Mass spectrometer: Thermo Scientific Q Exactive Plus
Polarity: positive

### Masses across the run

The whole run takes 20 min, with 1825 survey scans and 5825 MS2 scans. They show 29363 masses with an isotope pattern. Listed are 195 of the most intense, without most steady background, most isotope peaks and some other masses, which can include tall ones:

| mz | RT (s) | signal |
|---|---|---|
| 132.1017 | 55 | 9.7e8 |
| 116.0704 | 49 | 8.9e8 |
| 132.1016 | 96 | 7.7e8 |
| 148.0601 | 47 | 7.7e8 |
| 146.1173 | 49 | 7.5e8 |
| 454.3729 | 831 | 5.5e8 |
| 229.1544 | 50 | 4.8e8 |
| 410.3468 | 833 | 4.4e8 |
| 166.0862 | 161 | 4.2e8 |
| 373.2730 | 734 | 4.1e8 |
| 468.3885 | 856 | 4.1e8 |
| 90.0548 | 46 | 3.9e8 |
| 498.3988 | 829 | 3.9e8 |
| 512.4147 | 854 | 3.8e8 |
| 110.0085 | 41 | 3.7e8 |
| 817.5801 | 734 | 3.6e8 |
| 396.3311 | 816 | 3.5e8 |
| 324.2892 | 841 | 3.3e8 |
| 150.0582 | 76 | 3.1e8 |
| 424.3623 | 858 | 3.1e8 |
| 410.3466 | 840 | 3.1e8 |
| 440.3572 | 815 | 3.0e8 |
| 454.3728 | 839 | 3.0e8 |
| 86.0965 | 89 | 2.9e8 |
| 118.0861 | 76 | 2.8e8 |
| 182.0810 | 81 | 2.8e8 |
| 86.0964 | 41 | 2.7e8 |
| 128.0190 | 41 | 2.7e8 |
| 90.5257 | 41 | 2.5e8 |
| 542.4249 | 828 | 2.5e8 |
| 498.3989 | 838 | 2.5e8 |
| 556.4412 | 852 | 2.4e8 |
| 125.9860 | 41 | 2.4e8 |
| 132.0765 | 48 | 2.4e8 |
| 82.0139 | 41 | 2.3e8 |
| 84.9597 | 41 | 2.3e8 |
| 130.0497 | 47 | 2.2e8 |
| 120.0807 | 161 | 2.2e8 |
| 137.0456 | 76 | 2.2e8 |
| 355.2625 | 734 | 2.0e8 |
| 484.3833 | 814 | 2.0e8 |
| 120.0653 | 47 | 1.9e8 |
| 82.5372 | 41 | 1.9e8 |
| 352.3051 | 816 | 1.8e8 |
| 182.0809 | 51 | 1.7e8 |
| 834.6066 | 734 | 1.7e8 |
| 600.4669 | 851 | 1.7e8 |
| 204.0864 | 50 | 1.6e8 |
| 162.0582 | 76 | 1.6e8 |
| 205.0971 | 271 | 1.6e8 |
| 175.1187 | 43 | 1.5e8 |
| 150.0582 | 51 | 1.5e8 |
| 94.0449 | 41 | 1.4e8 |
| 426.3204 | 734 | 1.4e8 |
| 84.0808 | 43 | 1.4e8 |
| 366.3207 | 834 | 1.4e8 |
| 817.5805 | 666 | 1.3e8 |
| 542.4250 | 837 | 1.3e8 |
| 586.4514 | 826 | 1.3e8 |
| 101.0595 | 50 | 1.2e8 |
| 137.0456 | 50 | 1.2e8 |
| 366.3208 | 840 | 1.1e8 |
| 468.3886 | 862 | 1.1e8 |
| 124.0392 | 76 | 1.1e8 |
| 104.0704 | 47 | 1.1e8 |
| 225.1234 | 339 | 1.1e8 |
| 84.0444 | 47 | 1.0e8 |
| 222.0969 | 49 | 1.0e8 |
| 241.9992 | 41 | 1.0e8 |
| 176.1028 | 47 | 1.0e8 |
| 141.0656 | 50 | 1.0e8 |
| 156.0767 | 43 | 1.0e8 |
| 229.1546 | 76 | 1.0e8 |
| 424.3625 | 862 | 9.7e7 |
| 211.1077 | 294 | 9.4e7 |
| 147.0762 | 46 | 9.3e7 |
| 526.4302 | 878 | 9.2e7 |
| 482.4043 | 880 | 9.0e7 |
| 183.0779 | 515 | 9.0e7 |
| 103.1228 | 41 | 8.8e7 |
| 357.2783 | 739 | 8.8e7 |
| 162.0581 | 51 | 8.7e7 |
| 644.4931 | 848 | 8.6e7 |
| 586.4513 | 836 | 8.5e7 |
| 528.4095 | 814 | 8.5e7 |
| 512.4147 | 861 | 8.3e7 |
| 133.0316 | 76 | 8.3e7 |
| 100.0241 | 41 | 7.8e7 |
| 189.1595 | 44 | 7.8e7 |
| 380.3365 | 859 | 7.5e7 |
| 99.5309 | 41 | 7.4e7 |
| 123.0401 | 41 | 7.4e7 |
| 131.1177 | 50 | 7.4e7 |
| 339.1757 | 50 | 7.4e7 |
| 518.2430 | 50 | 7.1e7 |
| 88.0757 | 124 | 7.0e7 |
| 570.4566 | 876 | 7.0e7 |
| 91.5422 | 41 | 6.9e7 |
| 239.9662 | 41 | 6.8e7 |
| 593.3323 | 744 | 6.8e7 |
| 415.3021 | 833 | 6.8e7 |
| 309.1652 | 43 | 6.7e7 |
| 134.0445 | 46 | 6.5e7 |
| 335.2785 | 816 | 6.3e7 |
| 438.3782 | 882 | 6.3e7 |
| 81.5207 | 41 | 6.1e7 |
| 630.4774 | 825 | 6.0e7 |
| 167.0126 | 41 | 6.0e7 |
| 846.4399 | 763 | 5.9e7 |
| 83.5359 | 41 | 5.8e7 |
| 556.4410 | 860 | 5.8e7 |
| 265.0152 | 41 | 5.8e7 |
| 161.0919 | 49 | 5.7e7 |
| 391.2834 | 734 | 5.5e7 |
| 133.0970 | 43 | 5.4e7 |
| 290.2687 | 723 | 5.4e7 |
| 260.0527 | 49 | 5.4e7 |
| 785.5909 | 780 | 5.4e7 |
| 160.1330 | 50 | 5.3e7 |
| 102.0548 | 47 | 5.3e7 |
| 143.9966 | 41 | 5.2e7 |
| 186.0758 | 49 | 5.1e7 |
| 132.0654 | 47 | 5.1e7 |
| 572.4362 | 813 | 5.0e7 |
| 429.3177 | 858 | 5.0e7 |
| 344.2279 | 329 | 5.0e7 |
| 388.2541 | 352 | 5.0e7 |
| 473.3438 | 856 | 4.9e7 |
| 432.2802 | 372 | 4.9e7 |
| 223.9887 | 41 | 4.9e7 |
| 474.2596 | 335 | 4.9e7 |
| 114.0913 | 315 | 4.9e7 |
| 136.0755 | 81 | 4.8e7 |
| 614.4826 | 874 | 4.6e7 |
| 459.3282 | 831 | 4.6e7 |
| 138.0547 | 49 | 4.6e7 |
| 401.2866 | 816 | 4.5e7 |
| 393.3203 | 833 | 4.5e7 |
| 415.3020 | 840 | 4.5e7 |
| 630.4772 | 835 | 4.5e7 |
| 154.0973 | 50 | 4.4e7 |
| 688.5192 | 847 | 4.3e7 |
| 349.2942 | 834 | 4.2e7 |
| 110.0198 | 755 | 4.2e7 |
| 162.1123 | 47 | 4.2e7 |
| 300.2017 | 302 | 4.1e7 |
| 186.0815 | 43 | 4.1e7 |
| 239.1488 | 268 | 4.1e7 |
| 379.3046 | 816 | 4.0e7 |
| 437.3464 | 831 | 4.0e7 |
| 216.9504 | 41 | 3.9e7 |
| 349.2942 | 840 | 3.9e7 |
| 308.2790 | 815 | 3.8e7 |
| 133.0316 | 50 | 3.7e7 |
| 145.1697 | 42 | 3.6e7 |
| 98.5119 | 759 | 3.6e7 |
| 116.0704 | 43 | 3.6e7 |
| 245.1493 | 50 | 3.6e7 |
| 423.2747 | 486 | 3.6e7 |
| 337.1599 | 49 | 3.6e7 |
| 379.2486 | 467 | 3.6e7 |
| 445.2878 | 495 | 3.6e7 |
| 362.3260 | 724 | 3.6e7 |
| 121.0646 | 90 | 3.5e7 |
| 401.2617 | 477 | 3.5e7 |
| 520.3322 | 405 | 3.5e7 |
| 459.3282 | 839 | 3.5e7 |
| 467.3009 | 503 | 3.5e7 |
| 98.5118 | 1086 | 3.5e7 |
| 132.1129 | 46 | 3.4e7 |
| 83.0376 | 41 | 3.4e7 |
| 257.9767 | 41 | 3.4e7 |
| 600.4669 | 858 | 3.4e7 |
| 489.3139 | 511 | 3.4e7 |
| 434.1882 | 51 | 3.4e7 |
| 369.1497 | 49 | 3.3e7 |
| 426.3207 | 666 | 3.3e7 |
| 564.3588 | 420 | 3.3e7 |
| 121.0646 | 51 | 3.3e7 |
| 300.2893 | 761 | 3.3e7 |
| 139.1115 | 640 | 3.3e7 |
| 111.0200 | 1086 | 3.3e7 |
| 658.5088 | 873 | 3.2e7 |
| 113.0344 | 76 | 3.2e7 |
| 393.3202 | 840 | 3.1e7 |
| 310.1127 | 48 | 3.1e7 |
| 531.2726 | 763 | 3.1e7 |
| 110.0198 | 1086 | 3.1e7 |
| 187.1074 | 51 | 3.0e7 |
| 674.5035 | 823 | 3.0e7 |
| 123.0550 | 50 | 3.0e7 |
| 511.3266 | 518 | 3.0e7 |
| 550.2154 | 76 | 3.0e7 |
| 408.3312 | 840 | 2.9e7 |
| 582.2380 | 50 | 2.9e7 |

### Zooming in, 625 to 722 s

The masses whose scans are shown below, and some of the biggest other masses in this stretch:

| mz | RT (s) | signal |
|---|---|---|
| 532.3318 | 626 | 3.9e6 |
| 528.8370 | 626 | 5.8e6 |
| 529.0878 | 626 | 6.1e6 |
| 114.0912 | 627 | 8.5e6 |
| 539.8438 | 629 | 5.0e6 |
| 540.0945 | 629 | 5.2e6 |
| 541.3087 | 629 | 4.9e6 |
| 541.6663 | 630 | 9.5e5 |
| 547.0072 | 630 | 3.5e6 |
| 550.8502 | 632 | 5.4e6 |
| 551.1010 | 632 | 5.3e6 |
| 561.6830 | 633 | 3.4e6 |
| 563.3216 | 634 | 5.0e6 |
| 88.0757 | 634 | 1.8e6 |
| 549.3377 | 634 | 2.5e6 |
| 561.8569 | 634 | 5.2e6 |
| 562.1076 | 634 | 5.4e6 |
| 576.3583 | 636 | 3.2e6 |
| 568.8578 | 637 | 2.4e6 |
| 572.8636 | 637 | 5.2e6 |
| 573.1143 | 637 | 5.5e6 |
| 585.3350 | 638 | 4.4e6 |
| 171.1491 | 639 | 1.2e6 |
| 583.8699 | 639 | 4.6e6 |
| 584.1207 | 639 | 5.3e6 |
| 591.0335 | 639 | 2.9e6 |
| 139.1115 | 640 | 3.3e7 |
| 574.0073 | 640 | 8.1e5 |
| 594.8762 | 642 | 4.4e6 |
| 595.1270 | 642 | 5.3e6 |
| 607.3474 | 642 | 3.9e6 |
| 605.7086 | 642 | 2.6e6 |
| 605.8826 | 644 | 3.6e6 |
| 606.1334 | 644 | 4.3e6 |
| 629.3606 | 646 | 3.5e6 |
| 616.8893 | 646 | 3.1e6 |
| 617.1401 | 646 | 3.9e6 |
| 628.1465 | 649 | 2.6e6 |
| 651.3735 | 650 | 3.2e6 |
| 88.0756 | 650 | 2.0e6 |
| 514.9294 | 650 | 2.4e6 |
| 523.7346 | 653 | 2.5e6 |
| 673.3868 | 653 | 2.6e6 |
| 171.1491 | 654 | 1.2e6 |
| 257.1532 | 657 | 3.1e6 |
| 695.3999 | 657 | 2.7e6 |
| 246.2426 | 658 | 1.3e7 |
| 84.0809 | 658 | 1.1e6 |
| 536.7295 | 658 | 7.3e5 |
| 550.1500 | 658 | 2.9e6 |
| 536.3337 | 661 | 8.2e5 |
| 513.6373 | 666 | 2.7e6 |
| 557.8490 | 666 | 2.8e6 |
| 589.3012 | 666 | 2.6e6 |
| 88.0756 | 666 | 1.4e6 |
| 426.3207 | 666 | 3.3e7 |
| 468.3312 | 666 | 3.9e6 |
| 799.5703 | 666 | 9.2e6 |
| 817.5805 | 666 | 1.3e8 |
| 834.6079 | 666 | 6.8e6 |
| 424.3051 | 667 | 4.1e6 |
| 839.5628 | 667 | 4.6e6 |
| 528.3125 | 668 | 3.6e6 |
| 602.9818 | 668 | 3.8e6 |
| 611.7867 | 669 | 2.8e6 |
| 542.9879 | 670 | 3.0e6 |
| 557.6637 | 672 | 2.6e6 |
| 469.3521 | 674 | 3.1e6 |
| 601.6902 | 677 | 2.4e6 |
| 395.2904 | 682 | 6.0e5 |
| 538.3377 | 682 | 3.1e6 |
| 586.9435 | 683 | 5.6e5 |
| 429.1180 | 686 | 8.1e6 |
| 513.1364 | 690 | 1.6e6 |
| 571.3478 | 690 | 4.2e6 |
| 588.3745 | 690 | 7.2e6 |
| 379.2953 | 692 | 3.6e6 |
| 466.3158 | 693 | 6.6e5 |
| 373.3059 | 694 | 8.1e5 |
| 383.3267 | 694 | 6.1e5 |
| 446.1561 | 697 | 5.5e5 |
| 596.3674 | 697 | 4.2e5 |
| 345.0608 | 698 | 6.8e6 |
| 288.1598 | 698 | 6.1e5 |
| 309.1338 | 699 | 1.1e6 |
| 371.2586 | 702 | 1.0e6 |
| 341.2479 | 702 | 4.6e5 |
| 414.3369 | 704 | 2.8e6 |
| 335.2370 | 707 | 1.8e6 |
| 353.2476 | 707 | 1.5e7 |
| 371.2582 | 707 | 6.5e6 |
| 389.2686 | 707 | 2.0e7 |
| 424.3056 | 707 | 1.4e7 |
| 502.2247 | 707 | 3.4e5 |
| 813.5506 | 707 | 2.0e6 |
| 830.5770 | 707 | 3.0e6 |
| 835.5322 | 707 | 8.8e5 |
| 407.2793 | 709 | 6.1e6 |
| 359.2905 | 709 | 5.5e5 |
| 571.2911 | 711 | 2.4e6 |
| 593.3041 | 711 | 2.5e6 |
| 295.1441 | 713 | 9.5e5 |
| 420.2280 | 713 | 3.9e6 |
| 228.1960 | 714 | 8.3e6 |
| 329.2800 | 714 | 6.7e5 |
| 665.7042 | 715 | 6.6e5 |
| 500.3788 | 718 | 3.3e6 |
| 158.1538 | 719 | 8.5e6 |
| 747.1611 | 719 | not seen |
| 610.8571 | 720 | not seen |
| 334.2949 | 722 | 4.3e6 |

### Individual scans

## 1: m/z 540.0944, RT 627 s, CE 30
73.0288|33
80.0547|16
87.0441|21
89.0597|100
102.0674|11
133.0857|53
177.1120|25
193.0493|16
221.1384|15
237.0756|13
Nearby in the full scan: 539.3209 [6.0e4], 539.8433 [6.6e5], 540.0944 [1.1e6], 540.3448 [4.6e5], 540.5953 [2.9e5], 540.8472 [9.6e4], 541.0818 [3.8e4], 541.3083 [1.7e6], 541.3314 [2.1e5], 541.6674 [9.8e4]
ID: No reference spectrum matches. No formula scored well. By mass alone: 89.0597 C4H9O2+, 87.0441 C4H7O2+, 73.0288 C3H5O2+. Possible markers: 89.0597 (polyethylene glycol unit). The spectrum may be mixed.

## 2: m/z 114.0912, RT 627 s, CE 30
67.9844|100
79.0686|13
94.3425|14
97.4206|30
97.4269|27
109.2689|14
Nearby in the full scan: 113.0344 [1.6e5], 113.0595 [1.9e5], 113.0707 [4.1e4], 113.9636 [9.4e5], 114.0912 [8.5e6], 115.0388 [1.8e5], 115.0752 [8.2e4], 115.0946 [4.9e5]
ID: Ion formula probably C6H12NO+. This scan alone may not settle the call. Some main peaks are unassigned, so the spectrum may be mixed.

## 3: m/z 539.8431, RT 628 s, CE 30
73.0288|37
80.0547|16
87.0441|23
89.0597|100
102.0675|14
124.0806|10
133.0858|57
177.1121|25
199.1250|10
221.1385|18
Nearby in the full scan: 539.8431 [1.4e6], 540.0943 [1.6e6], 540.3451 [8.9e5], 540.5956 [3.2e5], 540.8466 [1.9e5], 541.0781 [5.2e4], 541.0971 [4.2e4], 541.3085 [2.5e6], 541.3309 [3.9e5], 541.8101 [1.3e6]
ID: Reads as multiply charged ion. Another ion of the same compound would help confirm this. The spectrum may be mixed.

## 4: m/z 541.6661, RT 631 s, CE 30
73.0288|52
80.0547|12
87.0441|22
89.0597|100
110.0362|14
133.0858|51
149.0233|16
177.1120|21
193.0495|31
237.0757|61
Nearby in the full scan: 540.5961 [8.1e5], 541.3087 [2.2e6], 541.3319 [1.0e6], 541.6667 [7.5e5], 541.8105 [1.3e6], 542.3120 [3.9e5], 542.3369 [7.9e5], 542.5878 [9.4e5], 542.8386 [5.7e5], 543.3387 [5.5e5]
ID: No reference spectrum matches. No formula scored well. By mass alone: 89.0597 C4H9O2+, 87.0441 C4H7O2+, 73.0288 C3H5O2+. Possible markers: 89.0597 (polyethylene glycol unit). The spectrum may be mixed.

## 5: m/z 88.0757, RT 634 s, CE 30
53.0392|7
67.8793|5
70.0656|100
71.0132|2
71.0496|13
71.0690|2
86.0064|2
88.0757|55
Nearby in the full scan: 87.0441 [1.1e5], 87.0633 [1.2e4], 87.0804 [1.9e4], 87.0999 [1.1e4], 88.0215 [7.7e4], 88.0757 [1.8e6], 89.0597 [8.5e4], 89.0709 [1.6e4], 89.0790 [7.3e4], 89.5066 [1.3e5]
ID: Likely formula C4H9NO ([M+H]+, ion C4H10NO+).
Structure candidates for C4H9NO [M+H]+, most likely first: 3-iminobutan-2-ol, CC(=N)C(C)O 0.13; 4-iminobutan-2-ol, CC(O)CC=N 0.08; 4-iminobutan-1-ol, N=CCCCO 0.05; not listed 0.74
Annotated peaks: 88.0757: C4H10NO+ precursor; 71.0496: C4H7O+ (loss of NH3); 70.0656: C4H8N+ (loss of H2O); 53.0392: C4H5+ (loss of H2O + NH3)

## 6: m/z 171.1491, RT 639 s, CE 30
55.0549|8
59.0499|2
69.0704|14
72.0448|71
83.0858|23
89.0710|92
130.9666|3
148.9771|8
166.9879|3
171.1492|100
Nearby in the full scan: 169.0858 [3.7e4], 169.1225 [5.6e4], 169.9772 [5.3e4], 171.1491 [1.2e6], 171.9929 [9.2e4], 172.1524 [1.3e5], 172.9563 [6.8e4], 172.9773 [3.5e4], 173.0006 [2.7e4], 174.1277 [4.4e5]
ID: Likely formula C9H18N2O ([M+H]+, ion C9H19N2O+).
Structure candidates for C9H18N2O [M+H]+, most likely first: 3-Cyclohexyl-1,1-dimethylurea, CN(C)C(=O)NC1CCCCC1 0.28; not listed 0.72
Annotated peaks: 171.1492: C9H19N2O+ precursor; 89.0710: C3H9N2O+ (loss of C6H10); 83.0858: C6H11+ (loss of C3H8N2O); 72.0448: C3H6NO+ (loss of C6H13N); 69.0704: C5H9+ (loss of C4H10N2O); 55.0549: C4H7+ (loss of C5H12N2O)

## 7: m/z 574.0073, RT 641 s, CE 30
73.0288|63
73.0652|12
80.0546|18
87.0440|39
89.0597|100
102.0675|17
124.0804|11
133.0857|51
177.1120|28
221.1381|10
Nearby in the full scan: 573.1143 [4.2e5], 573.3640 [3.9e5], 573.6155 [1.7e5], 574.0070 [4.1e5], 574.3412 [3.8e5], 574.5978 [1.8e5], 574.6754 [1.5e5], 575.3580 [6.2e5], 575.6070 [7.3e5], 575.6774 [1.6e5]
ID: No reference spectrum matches. No formula scored well. By mass alone: 89.0597 C4H9O2+, 87.0440 C4H7O2+, 73.0652 C4H9O+, 73.0288 C3H5O2+. Possible markers: 89.0597 (polyethylene glycol unit). The spectrum may be mixed.

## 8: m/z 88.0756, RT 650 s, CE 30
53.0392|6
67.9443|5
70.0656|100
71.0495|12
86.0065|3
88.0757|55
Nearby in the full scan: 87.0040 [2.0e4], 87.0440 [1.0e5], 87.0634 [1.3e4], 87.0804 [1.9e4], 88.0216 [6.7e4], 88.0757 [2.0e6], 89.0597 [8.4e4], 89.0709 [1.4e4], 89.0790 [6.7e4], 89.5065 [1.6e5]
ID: Likely formula C4H9NO ([M+H]+, ion C4H10NO+).
Structure candidates for C4H9NO [M+H]+, most likely first: 3-iminobutan-2-ol, CC(=N)C(C)O 0.13; 4-iminobutan-2-ol, CC(O)CC=N 0.08; 4-iminobutan-1-ol, N=CCCCO 0.05; not listed 0.74
Annotated peaks: 88.0757: C4H10NO+ precursor; 71.0495: C4H7O+ (loss of NH3); 70.0656: C4H8N+ (loss of H2O); 53.0392: C4H5+ (loss of H2O + NH3)

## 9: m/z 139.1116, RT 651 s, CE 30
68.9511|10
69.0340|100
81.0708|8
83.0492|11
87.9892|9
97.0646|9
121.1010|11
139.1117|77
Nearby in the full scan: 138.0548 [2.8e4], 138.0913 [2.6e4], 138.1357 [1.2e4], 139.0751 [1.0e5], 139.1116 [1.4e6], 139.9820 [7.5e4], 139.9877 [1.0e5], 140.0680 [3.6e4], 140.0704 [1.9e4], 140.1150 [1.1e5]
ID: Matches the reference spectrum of Isophorone. Formula C9H14O, ion [M+H]+, structure CC1=CC(=O)CC(C)(C)C1.
Annotated peaks: 139.1117: C9H15O+ precursor; 121.1010: C9H13+ (loss of H2O); 97.0646: C6H9O+ (loss of C3H6); 83.0492: C5H7O+ (loss of C4H8); 81.0708: C6H9+ (loss of C3H6O); 69.0340: C4H5O+ (loss of C5H10)

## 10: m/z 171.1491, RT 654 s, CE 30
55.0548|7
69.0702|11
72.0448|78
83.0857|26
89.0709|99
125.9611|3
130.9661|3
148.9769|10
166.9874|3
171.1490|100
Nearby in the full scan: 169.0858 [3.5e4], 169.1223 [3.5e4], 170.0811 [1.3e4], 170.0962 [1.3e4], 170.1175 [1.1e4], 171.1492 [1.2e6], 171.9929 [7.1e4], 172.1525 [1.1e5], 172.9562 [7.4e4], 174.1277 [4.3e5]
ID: Likely formula C9H18N2O ([M+H]+, ion C9H19N2O+).
Structure candidates for C9H18N2O [M+H]+, most likely first: 3-Cyclohexyl-1,1-dimethylurea, CN(C)C(=O)NC1CCCCC1 0.28; not listed 0.72
Annotated peaks: 171.1490: C9H19N2O+ precursor; 89.0709: C3H9N2O+ (loss of C6H10); 83.0857: C6H11+ (loss of C3H8N2O); 72.0448: C3H6NO+ (loss of C6H13N); 69.0702: C5H9+ (loss of C4H10N2O); 55.0548: C4H7+ (loss of C5H12N2O)

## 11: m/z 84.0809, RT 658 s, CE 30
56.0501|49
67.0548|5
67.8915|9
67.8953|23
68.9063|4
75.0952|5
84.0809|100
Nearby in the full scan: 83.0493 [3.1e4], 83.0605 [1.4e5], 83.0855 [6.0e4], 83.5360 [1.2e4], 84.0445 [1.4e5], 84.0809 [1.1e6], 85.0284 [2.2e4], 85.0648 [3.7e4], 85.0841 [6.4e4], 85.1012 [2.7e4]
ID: Composition C5H10N+; not identified further.
Structure candidates, most likely first: Prolinol, OCC1CCCN1 as [M+H-H2O]+ 0.11; Tetrahydropyridine, C1=CNCCC1 as [M+H]+ 0.03; piperidin-4-ol, OC1CCNCC1 as [M+H-H2O]+ 0.03; not listed 0.83
Annotated peaks: 84.0809: C5H10N+ precursor; 67.0548: C5H7+ (loss of NH3); 56.0501: C3H6N+ (loss of C2H4)

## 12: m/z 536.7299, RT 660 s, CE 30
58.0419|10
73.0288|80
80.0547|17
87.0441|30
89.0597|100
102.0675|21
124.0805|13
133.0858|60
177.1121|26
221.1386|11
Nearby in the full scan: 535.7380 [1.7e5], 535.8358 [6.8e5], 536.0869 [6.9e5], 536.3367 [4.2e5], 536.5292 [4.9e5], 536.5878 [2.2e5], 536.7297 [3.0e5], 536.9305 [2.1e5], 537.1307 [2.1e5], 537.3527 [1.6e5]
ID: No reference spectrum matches. No formula scored well. By mass alone: 89.0597 C4H9O2+, 87.0441 C4H7O2+, 73.0288 C3H5O2+. Possible markers: 89.0597 (polyethylene glycol unit). The spectrum may be mixed.

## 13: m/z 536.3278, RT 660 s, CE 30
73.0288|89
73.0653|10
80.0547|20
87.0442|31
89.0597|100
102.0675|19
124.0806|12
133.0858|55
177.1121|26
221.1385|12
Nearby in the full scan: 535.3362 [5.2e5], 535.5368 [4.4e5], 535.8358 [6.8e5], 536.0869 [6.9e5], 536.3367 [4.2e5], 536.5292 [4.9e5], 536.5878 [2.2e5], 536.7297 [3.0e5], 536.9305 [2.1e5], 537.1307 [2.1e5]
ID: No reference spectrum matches. No formula scored well. By mass alone: 89.0597 C4H9O2+, 87.0442 C4H7O2+, 73.0653 C4H9O+, 73.0288 C3H5O2+. Possible markers: 89.0597 (polyethylene glycol unit).

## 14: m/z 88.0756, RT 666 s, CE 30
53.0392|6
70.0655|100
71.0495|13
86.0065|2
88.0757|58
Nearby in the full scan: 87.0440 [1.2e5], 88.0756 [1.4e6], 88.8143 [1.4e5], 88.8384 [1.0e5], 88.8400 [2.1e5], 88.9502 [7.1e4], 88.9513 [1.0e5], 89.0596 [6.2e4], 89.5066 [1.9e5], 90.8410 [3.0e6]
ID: Composition C4H10NO+; not identified further.
Annotated peaks: 88.0757: C4H10NO+ precursor; 71.0495: C4H7O+ (loss of NH3); 70.0655: C4H8N+ (loss of H2O); 53.0392: C4H5+ (loss of H2O + NH3)

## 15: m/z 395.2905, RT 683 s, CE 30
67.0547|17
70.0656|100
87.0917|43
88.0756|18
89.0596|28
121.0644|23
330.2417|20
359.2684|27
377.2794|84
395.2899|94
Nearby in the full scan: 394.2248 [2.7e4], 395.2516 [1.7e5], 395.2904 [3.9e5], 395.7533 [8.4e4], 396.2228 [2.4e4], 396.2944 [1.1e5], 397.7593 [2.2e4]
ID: Likely formula C22H38N2O4 ([M+H]+, ion C22H39N2O4+).
Annotated peaks: 395.2899: C22H39N2O4+ precursor; 377.2794: C22H37N2O3+ (loss of H2O); 359.2684: C22H35N2O2+ (loss of 2 H2O); 330.2417: C21H32NO2+; 121.0644: C8H9O+; 88.0756: C4H10NO+; 87.0917: C4H11N2+; 70.0656: C4H8N+; 67.0547: C5H7+

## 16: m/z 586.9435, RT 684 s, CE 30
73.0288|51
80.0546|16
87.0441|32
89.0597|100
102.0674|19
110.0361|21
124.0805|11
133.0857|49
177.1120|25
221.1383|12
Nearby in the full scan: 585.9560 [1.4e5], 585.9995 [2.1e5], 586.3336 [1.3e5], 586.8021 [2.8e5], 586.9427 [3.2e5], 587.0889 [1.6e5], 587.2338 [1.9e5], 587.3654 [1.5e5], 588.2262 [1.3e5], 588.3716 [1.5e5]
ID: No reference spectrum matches. No formula scored well. By mass alone: 89.0597 C4H9O2+, 87.0441 C4H7O2+, 73.0288 C3H5O2+. Possible markers: 89.0597 (polyethylene glycol unit). The spectrum may be mixed.

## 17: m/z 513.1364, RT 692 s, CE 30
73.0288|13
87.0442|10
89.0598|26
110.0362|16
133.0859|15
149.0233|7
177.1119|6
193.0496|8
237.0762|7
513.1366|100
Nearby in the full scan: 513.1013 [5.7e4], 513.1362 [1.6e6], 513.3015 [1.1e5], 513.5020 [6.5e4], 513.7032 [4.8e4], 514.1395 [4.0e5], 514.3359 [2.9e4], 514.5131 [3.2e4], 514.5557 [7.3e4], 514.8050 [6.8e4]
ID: Likely formula C24H26O11 ([M+Na]+, ion C24H26NaO11+). Another ion of the same compound would help confirm this.
Annotated peaks: 513.1366: C24H26NaO11+ precursor; 237.0762: C12H13O5+; 193.0496: C10H9O4+; 177.1119: C8H17O4+; 149.0233: C8H5O3+; 110.0362: C6H6O2+•; 89.0598: C4H9O2+; 87.0442: C4H7O2+; 73.0288: C3H5O2+

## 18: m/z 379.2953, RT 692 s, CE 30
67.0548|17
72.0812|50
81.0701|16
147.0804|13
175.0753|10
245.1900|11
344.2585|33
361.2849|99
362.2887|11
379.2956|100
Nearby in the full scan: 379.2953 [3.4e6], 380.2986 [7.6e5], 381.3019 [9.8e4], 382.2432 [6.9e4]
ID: Likely formula C22H38N2O3 ([M+H]+, ion C22H39N2O3+).
Annotated peaks: 379.2956: C22H39N2O3+ precursor; 361.2849: C22H37N2O2+ (loss of H2O); 344.2585: C22H34NO2+ (loss of H2O + NH3); 245.1900: C17H25O+ (loss of C5H14N2O2); 175.0753: C11H11O2+; 147.0804: C10H11O+; 81.0701: C6H9+; 72.0812: C4H10N+; 67.0548: C5H7+

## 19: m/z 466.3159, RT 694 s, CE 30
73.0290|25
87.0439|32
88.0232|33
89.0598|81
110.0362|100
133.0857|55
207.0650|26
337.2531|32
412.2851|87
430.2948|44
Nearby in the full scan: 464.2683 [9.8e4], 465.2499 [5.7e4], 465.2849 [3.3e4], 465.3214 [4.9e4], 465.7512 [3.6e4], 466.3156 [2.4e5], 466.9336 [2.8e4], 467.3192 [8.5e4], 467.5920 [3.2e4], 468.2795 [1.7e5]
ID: Composition C26H44NO6+; not identified further.
Annotated peaks: 430.2948: C26H40NO4+ (loss of 2 H2O); 412.2851: C26H38NO3+ (loss of 3 H2O); 337.2531: C24H33O+; 207.0650: C11H11O4+; 110.0362: C6H6O2+•; 87.0439: C4H7O2+; 73.0290: C3H5O2+

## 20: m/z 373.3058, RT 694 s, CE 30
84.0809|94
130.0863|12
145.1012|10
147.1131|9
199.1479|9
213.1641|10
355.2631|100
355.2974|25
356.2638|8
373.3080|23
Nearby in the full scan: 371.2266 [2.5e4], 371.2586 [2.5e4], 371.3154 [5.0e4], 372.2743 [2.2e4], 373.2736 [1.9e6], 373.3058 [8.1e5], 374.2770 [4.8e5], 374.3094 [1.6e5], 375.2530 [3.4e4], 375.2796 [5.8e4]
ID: Ion formula probably C20H41N2O4+. Another ion of the same compound would help confirm this. The spectrum may be mixed.

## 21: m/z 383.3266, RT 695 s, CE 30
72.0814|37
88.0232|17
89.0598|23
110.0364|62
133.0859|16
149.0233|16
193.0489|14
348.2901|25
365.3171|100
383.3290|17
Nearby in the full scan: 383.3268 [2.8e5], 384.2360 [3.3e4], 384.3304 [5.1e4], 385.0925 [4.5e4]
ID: Ion formula probably C22H43N2O3+.
Annotated peaks: 383.3290: C22H43N2O3+ precursor; 365.3171: C22H41N2O2+ (loss of H2O); 348.2901: C22H38NO2+ (loss of H2O + NH3); 110.0364: C6H6O2+•; 72.0814: C4H10N+

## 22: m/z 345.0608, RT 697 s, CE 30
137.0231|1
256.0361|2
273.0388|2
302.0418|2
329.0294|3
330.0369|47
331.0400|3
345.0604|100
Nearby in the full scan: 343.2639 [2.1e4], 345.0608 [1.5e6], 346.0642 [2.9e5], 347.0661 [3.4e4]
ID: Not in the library, but it fragments like Herbacetin 7-methyl ether (COc1cc(O)c2c(=O)c(O)c(-c3ccc(O)cc3)oc2c1O) offset by +27.9949 = +CO. 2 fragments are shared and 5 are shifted. Likely C17H12O8, observed as [M+H]+. Treat the relationship as a lead only.
Annotated peaks: 345.0604: C17H13O8+ precursor; 330.0369: C16H10O8+•; 329.0294: C16H9O8+ (loss of CH4); 273.0388: C14H9O6+ (loss of C3H4O2); 137.0231: C7H5O3+

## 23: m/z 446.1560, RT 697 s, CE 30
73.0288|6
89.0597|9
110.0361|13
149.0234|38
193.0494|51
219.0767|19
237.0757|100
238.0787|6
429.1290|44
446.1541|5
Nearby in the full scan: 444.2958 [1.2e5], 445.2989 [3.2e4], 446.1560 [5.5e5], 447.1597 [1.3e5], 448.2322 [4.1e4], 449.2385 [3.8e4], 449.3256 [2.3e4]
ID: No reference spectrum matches. Ranked ion formulas (unconfirmed): C21H24N3O8+ 0.88. If C21H24N3O8+: fragments: 429.1290 C21H21N2O8+, 237.0757 C12H13O5+, 219.0767 C11H11N2O3+, 193.0494 C10H9O4+, 149.0234 C8H5O3+, 89.0597 C4H9O2+, 73.0288 C3H5O2+. Mass differences fit NH3 to 429.1290.

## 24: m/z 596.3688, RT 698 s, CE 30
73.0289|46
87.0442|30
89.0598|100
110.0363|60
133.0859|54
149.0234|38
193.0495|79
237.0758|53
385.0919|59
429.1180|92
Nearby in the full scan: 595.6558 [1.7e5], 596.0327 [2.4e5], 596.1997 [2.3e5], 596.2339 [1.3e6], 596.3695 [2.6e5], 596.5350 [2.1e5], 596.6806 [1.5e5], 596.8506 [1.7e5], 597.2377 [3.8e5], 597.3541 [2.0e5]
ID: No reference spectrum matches. No formula scored well. By mass alone: 89.0598 C4H9O2+, 87.0442 C4H7O2+, 73.0289 C3H5O2+. Possible markers: 89.0598 (polyethylene glycol unit). The spectrum may be mixed.

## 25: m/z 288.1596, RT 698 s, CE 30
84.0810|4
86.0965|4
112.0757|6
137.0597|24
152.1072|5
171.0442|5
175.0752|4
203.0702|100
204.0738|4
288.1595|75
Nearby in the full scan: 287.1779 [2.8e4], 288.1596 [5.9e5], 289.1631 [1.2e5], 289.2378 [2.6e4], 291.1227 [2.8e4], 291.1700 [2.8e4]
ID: Composition C17H22NO3+; not identified further.
Annotated peaks: 288.1595: C17H22NO3+ precursor; 203.0702: C12H11O3+ (loss of C5H11N); 175.0752: C11H11O2+ (loss of C6H11NO); 171.0442: C11H7O2+ (loss of C6H15NO); 152.1072: C9H14NO+ (loss of C8H8O2); 137.0597: C8H9O2+ (loss of C9H13NO); 112.0757: C6H10NO+ (loss of C11H12O2); 86.0965: C5H12N+

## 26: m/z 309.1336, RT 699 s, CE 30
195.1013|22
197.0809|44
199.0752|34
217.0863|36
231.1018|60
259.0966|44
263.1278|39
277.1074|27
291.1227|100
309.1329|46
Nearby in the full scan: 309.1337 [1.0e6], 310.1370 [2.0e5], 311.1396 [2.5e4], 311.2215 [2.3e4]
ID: Likely formula C16H20O6 ([M+H]+, ion C16H21O6+). Likely class: Prenol lipids.
Annotated peaks: 309.1329: C16H21O6+ precursor; 291.1227: C16H19O5+ (loss of H2O); 277.1074: C15H17O5+ (loss of CH4O); 263.1278: C15H19O4+ (loss of CH2O2); 259.0966: C15H15O4+; 231.1018: C14H15O3+ (loss of C2H6O3); 217.0863: C13H13O3+ (loss of C3H8O3); 199.0752: C13H11O2+; 197.0809: C10H13O4+ (loss of C6H8O2); 195.1013: C11H15O3+ (loss of C5H6O3)

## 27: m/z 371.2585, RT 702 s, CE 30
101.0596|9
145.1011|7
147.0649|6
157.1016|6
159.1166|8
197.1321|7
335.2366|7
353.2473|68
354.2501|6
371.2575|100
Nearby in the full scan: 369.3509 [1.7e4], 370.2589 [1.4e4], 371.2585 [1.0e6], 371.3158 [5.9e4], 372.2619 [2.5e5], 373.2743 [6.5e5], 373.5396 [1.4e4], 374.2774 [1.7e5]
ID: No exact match. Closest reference: a known compound, CC(CCC(=O)O)C1CCC2(O)C3C(O)CC4CC(O)CCC4(C)C3CCC12C ([M+H-2H2O]+ 373.2737), shifted by -2.0157 (-H2). 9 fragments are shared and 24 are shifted. That gives C24H35O3+. The scaffold is a hypothesis.
Annotated peaks: 371.2575: C24H35O3+ precursor; 353.2473: C24H33O2+ (loss of H2O); 335.2366: C24H31O+ (loss of 2 H2O); 197.1321: C15H17+ (loss of C9H18O3); 159.1166: C12H15+; 157.1016: C12H13+; 145.1011: C11H13+

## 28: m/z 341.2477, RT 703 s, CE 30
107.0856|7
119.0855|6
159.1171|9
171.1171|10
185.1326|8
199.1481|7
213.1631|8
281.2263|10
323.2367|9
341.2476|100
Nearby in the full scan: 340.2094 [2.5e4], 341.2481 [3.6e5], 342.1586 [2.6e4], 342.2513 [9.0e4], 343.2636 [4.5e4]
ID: Composition C23H33O2+; not identified further. Likely class: Steroids and steroid derivatives.
Annotated peaks: 341.2476: C23H33O2+ precursor; 323.2367: C23H31O+ (loss of H2O); 281.2263: C21H29+ (loss of C2H4O2); 213.1631: C16H21+ (loss of C7H12O2); 199.1481: C15H19+ (loss of C8H14O2); 185.1326: C14H17+ (loss of C9H16O2); 171.1171: C13H15+ (loss of C10H18O2); 159.1171: C12H15+ (loss of C11H18O2); 119.0855: C9H11+; 107.0856: C8H11+

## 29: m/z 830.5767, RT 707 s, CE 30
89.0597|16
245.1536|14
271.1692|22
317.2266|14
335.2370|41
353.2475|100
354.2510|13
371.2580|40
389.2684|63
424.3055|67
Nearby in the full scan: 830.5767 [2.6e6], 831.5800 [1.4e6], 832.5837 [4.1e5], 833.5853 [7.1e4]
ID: [2M+NH4]+ of C24H38O5; best candidate, uncertain: 3-alpha-7-beta-12-keto, CC(CCC(=O)O)C1CCC2C3C(O)CC4CC(O)CCC4(C)C3CC(=O)C12C. Another ion of the same compound would help confirm this.
Annotated peaks: 424.3055: C24H42NO5+; 389.2684: C24H37O4+; 371.2580: C24H35O3+; 353.2475: C24H33O2+; 335.2370: C24H31O+; 317.2266: C24H29+; 271.1692: C18H23O2+; 245.1536: C16H21O2+

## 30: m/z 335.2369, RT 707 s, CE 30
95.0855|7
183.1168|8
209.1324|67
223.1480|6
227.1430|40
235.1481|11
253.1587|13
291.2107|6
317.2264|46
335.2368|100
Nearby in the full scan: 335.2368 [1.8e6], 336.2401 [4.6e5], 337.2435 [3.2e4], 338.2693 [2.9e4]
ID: Comes out with scan 29, whose fragments include this mass, so it may be a piece formed before the scan. Going by this scan only: Ion formula probably C24H31O+.
Annotated peaks: 335.2368: C24H31O+ precursor; 317.2264: C24H29+ (loss of H2O); 291.2107: C22H27+ (loss of C2H4O); 253.1587: C18H21O+ (loss of C6H10); 235.1481: C18H19+ (loss of C6H12O); 227.1430: C16H19O+ (loss of C8H12); 223.1480: C17H19+ (loss of C7H12O); 209.1324: C16H17+ (loss of C8H14O); 183.1168: C14H15+ (loss of C10H16O); 95.0855: C7H11+

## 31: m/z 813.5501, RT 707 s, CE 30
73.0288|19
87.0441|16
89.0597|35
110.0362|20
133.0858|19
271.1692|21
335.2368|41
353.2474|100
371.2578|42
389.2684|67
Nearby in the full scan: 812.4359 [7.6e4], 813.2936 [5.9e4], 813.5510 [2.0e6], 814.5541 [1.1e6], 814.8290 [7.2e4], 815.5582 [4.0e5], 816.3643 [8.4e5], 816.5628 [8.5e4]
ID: Appears at about the same time as scan 29, and together they fit one molecule, C24H38O5, as [2M+NH4]+ there and [2M+H]+ here. That would make the ion C48H77O10+.
Annotated peaks: 389.2684: C24H37O4+; 371.2578: C24H35O3+; 353.2474: C24H33O2+; 335.2368: C24H31O+; 271.1692: C18H23O2+; 110.0362: C6H6O2+•; 87.0441: C4H7O2+; 73.0288: C3H5O2+

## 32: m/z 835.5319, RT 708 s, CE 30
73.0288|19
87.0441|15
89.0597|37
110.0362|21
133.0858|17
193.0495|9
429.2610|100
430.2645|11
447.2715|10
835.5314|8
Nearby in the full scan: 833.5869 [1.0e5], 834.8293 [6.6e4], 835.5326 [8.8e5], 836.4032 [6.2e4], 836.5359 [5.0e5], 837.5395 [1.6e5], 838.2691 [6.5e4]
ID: Comes out with scan 29, and the two masses fit one molecule, C24H38O5, as [2M+NH4]+ there and [2M+Na]+ here. That would make the ion C48H76NaO10+.
Annotated peaks: 835.5314: C48H76NaO10+ precursor; 447.2715: C24H40NaO6+; 429.2610: C24H38NaO5+; 193.0495: C10H9O4+; 110.0362: C6H6O2+•; 87.0441: C4H7O2+; 73.0288: C3H5O2+

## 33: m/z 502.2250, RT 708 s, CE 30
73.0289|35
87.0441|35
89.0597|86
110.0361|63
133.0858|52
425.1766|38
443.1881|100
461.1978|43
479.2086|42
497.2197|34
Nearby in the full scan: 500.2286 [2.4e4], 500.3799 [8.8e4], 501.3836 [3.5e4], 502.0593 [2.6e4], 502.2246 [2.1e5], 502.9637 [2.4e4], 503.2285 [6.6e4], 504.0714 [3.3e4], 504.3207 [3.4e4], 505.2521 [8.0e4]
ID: Ion formula probably C18H36N3O13+.
Annotated peaks: 461.1978: C16H33N2O13+ (loss of C2H3N); 443.1881: C16H31N2O12+ (loss of C2H5NO); 425.1766: C16H29N2O11+ (loss of C2H7NO2); 110.0361: C6H6O2+•; 89.0597: C4H9O2+; 87.0441: C4H7O2+; 73.0289: C3H5O2+

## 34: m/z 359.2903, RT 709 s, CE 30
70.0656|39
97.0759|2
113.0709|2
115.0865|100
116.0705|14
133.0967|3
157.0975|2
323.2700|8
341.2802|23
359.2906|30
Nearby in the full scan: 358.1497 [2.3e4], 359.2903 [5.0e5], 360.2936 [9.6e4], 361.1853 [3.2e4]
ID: Likely 3-hydroxytetradecanoyl ornithine, CCCCCCCCCCCC(O)CC(=O)NC(CCCN)C(=O)O or a close isomer (C19H38N2O4, [M+H]+).
Annotated peaks: 359.2906: C19H39N2O4+ precursor; 341.2802: C19H37N2O3+ (loss of H2O); 323.2700: C19H35N2O2+ (loss of 2 H2O); 116.0705: C5H10NO2+; 115.0865: C5H11N2O+; 70.0656: C4H8N+

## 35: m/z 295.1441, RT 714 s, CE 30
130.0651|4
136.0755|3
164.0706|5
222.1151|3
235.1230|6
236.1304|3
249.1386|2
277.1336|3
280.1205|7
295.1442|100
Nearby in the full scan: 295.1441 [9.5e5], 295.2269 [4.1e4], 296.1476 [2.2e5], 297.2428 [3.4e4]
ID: Composition C18H19N2O2+; not identified further.
Annotated peaks: 295.1442: C18H19N2O2+ precursor; 280.1205: C17H16N2O2+•; 277.1336: C18H17N2O+ (loss of H2O); 249.1386: C17H17N2+ (loss of CH2O2); 236.1304: C16H16N2+•; 235.1230: C16H15N2+ (loss of C2H4O2); 222.1151: C15H14N2+•; 164.0706: C9H10NO2+ (loss of C9H9N); 136.0755: C8H10NO+ (loss of C10H9NO); 130.0651: C9H8N+ (loss of C9H11NO2)

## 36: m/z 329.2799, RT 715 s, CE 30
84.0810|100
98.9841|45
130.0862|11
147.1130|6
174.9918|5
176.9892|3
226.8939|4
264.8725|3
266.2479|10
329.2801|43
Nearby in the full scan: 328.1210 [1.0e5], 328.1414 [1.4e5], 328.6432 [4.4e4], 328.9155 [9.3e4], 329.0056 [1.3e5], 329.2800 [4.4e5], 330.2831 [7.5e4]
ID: Tentatively Lauroyl Lysine, CCCCCCCCCCCC(=O)NCCCCC(N)C(=O)O or a related isomer (C18H36N2O3, [M+H]+).
Annotated peaks: 329.2801: C18H37N2O3+ precursor; 266.2479: C17H32NO+ (loss of CH5NO2); 147.1130: C6H15N2O2+ (loss of C12H22O); 130.0862: C6H12NO2+ (loss of C12H25NO); 84.0810: C5H10N+

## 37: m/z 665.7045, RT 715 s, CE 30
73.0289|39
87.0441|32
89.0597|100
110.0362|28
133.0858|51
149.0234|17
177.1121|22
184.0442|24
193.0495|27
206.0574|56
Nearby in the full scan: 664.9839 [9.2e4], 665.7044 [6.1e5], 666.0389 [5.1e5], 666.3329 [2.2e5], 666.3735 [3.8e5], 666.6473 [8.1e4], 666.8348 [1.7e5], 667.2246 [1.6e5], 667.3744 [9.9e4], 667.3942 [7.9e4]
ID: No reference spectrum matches. No formula scored well. By mass alone: 89.0597 C4H9O2+, 87.0441 C4H7O2+, 73.0289 C3H5O2+. Possible markers: 89.0597 (polyethylene glycol unit). The spectrum may be mixed.

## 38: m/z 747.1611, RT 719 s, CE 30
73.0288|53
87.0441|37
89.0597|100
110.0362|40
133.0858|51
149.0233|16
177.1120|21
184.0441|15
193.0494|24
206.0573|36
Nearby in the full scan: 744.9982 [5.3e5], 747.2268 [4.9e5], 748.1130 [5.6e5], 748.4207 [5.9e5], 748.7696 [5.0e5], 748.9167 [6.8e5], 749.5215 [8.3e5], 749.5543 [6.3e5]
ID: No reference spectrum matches. No formula scored well. By mass alone: 89.0597 C4H9O2+, 87.0441 C4H7O2+, 73.0288 C3H5O2+. Possible markers: 89.0597 (polyethylene glycol unit).

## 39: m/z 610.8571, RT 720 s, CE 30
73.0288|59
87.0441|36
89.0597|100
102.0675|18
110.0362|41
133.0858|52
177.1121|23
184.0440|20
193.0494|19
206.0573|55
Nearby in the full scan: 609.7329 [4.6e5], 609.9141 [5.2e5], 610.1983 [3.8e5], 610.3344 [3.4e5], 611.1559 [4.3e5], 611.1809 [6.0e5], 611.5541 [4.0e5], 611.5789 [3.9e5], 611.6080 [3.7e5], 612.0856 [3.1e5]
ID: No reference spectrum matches. No formula scored well. By mass alone: 89.0597 C4H9O2+, 87.0441 C4H7O2+, 73.0288 C3H5O2+. Possible markers: 89.0597 (polyethylene glycol unit).

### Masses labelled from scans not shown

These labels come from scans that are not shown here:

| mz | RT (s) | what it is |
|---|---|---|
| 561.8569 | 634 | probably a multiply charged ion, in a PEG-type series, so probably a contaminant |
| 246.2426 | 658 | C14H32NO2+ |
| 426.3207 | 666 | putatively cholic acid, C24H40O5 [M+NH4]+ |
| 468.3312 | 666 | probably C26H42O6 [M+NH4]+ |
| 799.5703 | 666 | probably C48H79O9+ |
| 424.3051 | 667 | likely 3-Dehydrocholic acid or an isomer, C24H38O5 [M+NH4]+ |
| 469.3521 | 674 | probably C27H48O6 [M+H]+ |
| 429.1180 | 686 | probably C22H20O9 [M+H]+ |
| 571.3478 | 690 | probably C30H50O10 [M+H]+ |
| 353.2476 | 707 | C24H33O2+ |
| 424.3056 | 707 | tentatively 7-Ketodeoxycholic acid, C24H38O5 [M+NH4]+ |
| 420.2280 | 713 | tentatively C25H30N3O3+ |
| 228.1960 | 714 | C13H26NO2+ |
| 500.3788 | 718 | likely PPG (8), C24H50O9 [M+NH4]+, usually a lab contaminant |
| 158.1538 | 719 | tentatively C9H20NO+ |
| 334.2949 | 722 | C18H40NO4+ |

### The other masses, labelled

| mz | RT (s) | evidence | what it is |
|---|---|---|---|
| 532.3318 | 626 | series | likely an ethoxylated polymer, one of a series 44.026 Da apart in neutral mass |
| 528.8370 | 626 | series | likely an ethoxylated polymer, one of a series 44.026 Da apart in neutral mass |
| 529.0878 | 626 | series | likely an ethoxylated polymer, one of a series 44.026 Da apart in neutral mass |
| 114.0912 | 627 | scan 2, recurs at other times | tentatively C6H12NO+ (the spectrum may be mixed) (perhaps background, or a peak's tail) |
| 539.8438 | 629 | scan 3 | probably a multiply charged ion, in a PEG-type series, so probably a contaminant |
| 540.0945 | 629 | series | likely an ethoxylated polymer, one of a series 44.026 Da apart in neutral mass |
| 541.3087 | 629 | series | likely an ethoxylated polymer, one of a series 44.026 Da apart in neutral mass |
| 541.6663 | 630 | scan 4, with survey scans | probably an isotope peak of 541.3317 |
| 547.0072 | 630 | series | likely an ethoxylated polymer, one of a series 44.026 Da apart in neutral mass |
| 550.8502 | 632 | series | likely an ethoxylated polymer, one of a series 44.026 Da apart in neutral mass |
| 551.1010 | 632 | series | likely an ethoxylated polymer, one of a series 44.026 Da apart in neutral mass |
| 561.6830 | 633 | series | likely an ethoxylated polymer, one of a series 44.026 Da apart in neutral mass |
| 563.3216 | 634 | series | likely an ethoxylated polymer, one of a series 44.026 Da apart in neutral mass |
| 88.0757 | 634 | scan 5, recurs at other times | probably C4H9NO [M+H]+ (perhaps background, or a peak's tail) |
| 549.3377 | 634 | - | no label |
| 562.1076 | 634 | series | likely an ethoxylated polymer, one of a series 44.026 Da apart in neutral mass |
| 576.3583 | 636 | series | likely an ethoxylated polymer, one of a series 44.026 Da apart in neutral mass |
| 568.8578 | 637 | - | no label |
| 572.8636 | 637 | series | likely an ethoxylated polymer, one of a series 44.026 Da apart in neutral mass |
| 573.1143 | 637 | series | likely an ethoxylated polymer, one of a series 44.026 Da apart in neutral mass |
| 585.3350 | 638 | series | likely an ethoxylated polymer, one of a series 44.026 Da apart in neutral mass |
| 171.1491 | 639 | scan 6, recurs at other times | probably C9H18N2O [M+H]+ (perhaps background, or a peak's tail) |
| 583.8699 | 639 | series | likely an ethoxylated polymer, one of a series 44.026 Da apart in neutral mass |
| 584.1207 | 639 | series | likely an ethoxylated polymer, one of a series 44.026 Da apart in neutral mass |
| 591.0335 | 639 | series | likely an ethoxylated polymer, one of a series 44.026 Da apart in neutral mass |
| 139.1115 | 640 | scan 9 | putatively Isophorone, C9H14O [M+H]+ |
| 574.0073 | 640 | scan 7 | no label |
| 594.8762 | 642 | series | likely an ethoxylated polymer, one of a series 44.026 Da apart in neutral mass |
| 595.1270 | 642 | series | likely an ethoxylated polymer, one of a series 44.026 Da apart in neutral mass |
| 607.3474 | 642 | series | likely an ethoxylated polymer, one of a series 44.026 Da apart in neutral mass |
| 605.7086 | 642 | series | likely an ethoxylated polymer, one of a series 44.026 Da apart in neutral mass |
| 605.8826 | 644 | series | likely an ethoxylated polymer, one of a series 44.026 Da apart in neutral mass |
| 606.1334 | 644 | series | likely an ethoxylated polymer, one of a series 44.026 Da apart in neutral mass |
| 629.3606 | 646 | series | likely an ethoxylated polymer, one of a series 44.026 Da apart in neutral mass |
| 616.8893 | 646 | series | likely an ethoxylated polymer, one of a series 44.026 Da apart in neutral mass |
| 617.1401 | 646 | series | likely an ethoxylated polymer, one of a series 44.026 Da apart in neutral mass |
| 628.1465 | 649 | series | likely an ethoxylated polymer, one of a series 44.026 Da apart in neutral mass |
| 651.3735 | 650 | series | likely an ethoxylated polymer, one of a series 44.026 Da apart in neutral mass |
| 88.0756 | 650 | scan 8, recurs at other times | probably C4H9NO [M+H]+ (perhaps background, or a peak's tail) |
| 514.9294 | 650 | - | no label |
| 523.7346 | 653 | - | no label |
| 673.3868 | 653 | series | likely an ethoxylated polymer, one of a series 44.026 Da apart in neutral mass |
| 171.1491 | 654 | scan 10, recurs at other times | probably C9H18N2O [M+H]+ (perhaps background, or a peak's tail) |
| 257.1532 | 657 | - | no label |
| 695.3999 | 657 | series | likely an ethoxylated polymer, one of a series 44.026 Da apart in neutral mass |
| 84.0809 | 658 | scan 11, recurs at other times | C5H10N+ (perhaps background, or a peak's tail) |
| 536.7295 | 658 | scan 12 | no label |
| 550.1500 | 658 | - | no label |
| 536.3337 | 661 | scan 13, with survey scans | probably an isotope peak of 535.8359 |
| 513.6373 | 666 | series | likely an ethoxylated polymer, one of a series 44.026 Da apart in neutral mass |
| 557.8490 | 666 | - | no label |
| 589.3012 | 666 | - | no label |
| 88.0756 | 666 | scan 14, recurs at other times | C4H10NO+ (perhaps background, or a peak's tail) |
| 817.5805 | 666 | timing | probably [2M+H]+ of the molecule that gives 426.3207 (putatively cholic acid) |
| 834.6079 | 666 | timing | probably [2M+NH4]+ of the molecule that gives 426.3207 (putatively cholic acid) |
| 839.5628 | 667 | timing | probably [2M+Na]+ of the molecule that gives 426.3207 (putatively cholic acid) |
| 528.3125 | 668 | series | likely an ethoxylated polymer, one of a series 44.026 Da apart in neutral mass |
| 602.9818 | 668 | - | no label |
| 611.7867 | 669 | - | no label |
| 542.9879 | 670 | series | likely an ethoxylated polymer, one of a series 44.026 Da apart in neutral mass |
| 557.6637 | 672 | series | likely an ethoxylated polymer, one of a series 44.026 Da apart in neutral mass |
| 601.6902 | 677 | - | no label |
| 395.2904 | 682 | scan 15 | probably C22H38N2O4 [M+H]+ |
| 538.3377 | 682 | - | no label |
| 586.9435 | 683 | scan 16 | no label |
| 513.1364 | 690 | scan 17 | probably C24H26O11 [M+Na]+ |
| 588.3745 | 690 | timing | probably [M+NH4]+ of the molecule that gives 571.3478 (C30H50O10) |
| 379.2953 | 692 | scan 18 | probably C22H38N2O3 [M+H]+ |
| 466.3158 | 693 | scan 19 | C26H44NO6+ |
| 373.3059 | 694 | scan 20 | tentatively C20H41N2O4+ (the spectrum may be mixed) |
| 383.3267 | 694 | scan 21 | tentatively C22H43N2O3+ |
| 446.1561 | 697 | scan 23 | no label |
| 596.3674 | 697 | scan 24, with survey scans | probably an isotope peak of 596.0329 |
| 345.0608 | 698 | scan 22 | probably C17H12O8 [M+H]+ |
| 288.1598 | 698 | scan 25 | C17H22NO3+ |
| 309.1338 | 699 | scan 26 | probably C16H20O6 [M+H]+ |
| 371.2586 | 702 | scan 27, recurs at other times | C24H35O3+ (perhaps background, or a peak's tail) |
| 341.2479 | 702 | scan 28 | C23H33O2+ |
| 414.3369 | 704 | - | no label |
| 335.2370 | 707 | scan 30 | tentatively C24H31O+ |
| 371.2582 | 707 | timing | probably [M+H-2H2O]+ of the molecule that gives 424.3056 (tentatively 7-Ketodeoxycholic acid) |
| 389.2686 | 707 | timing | probably [M+H-H2O]+ of the molecule that gives 424.3056 (tentatively 7-Ketodeoxycholic acid) |
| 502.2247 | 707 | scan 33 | tentatively C18H36N3O13+ |
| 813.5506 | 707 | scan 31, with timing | probably [2M+H]+ of the molecule that gives 424.3056 (tentatively 7-Ketodeoxycholic acid) |
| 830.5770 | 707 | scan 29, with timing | tentatively 3-alpha-7-beta-12-keto, C24H38O5 [2M+NH4]+, though it may just be [2M+NH4]+ of the molecule that gives 424.3056 (tentatively 7-Ketodeoxycholic acid) |
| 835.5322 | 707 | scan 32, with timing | probably [2M+Na]+ of the molecule that gives 424.3056 (tentatively 7-Ketodeoxycholic acid) |
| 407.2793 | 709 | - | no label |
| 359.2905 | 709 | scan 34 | likely 3-hydroxytetradecanoyl ornithine or an isomer, C19H38N2O4 [M+H]+ |
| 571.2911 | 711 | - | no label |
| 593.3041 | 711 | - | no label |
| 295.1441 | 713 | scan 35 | C18H19N2O2+ |
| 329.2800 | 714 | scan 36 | tentatively Lauroyl Lysine or an isomer, C18H36N2O3 [M+H]+ |
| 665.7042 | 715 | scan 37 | no label |
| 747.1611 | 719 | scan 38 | no label |
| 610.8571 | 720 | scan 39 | no label |

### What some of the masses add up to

- At 666 s, 4 masses probably come from one molecule, putatively cholic acid (C24H40O5): 426.3207 [M+NH4]+, 817.5805 [2M+H]+, 839.5628 [2M+Na]+ and 834.6079 [2M+NH4]+.
- At 690 s, 2 masses probably come from one molecule, C30H50O10: 571.3478 [M+H]+ and 588.3745 [M+NH4]+.
- At 707 s, 5 masses probably come from one molecule, tentatively 7-Ketodeoxycholic acid (C24H38O5): 424.3056 [M+NH4]+, 389.2686 [M+H-H2O]+, 371.2582 [M+H-2H2O]+, 813.5506 [2M+H]+ and 835.5322 [2M+Na]+.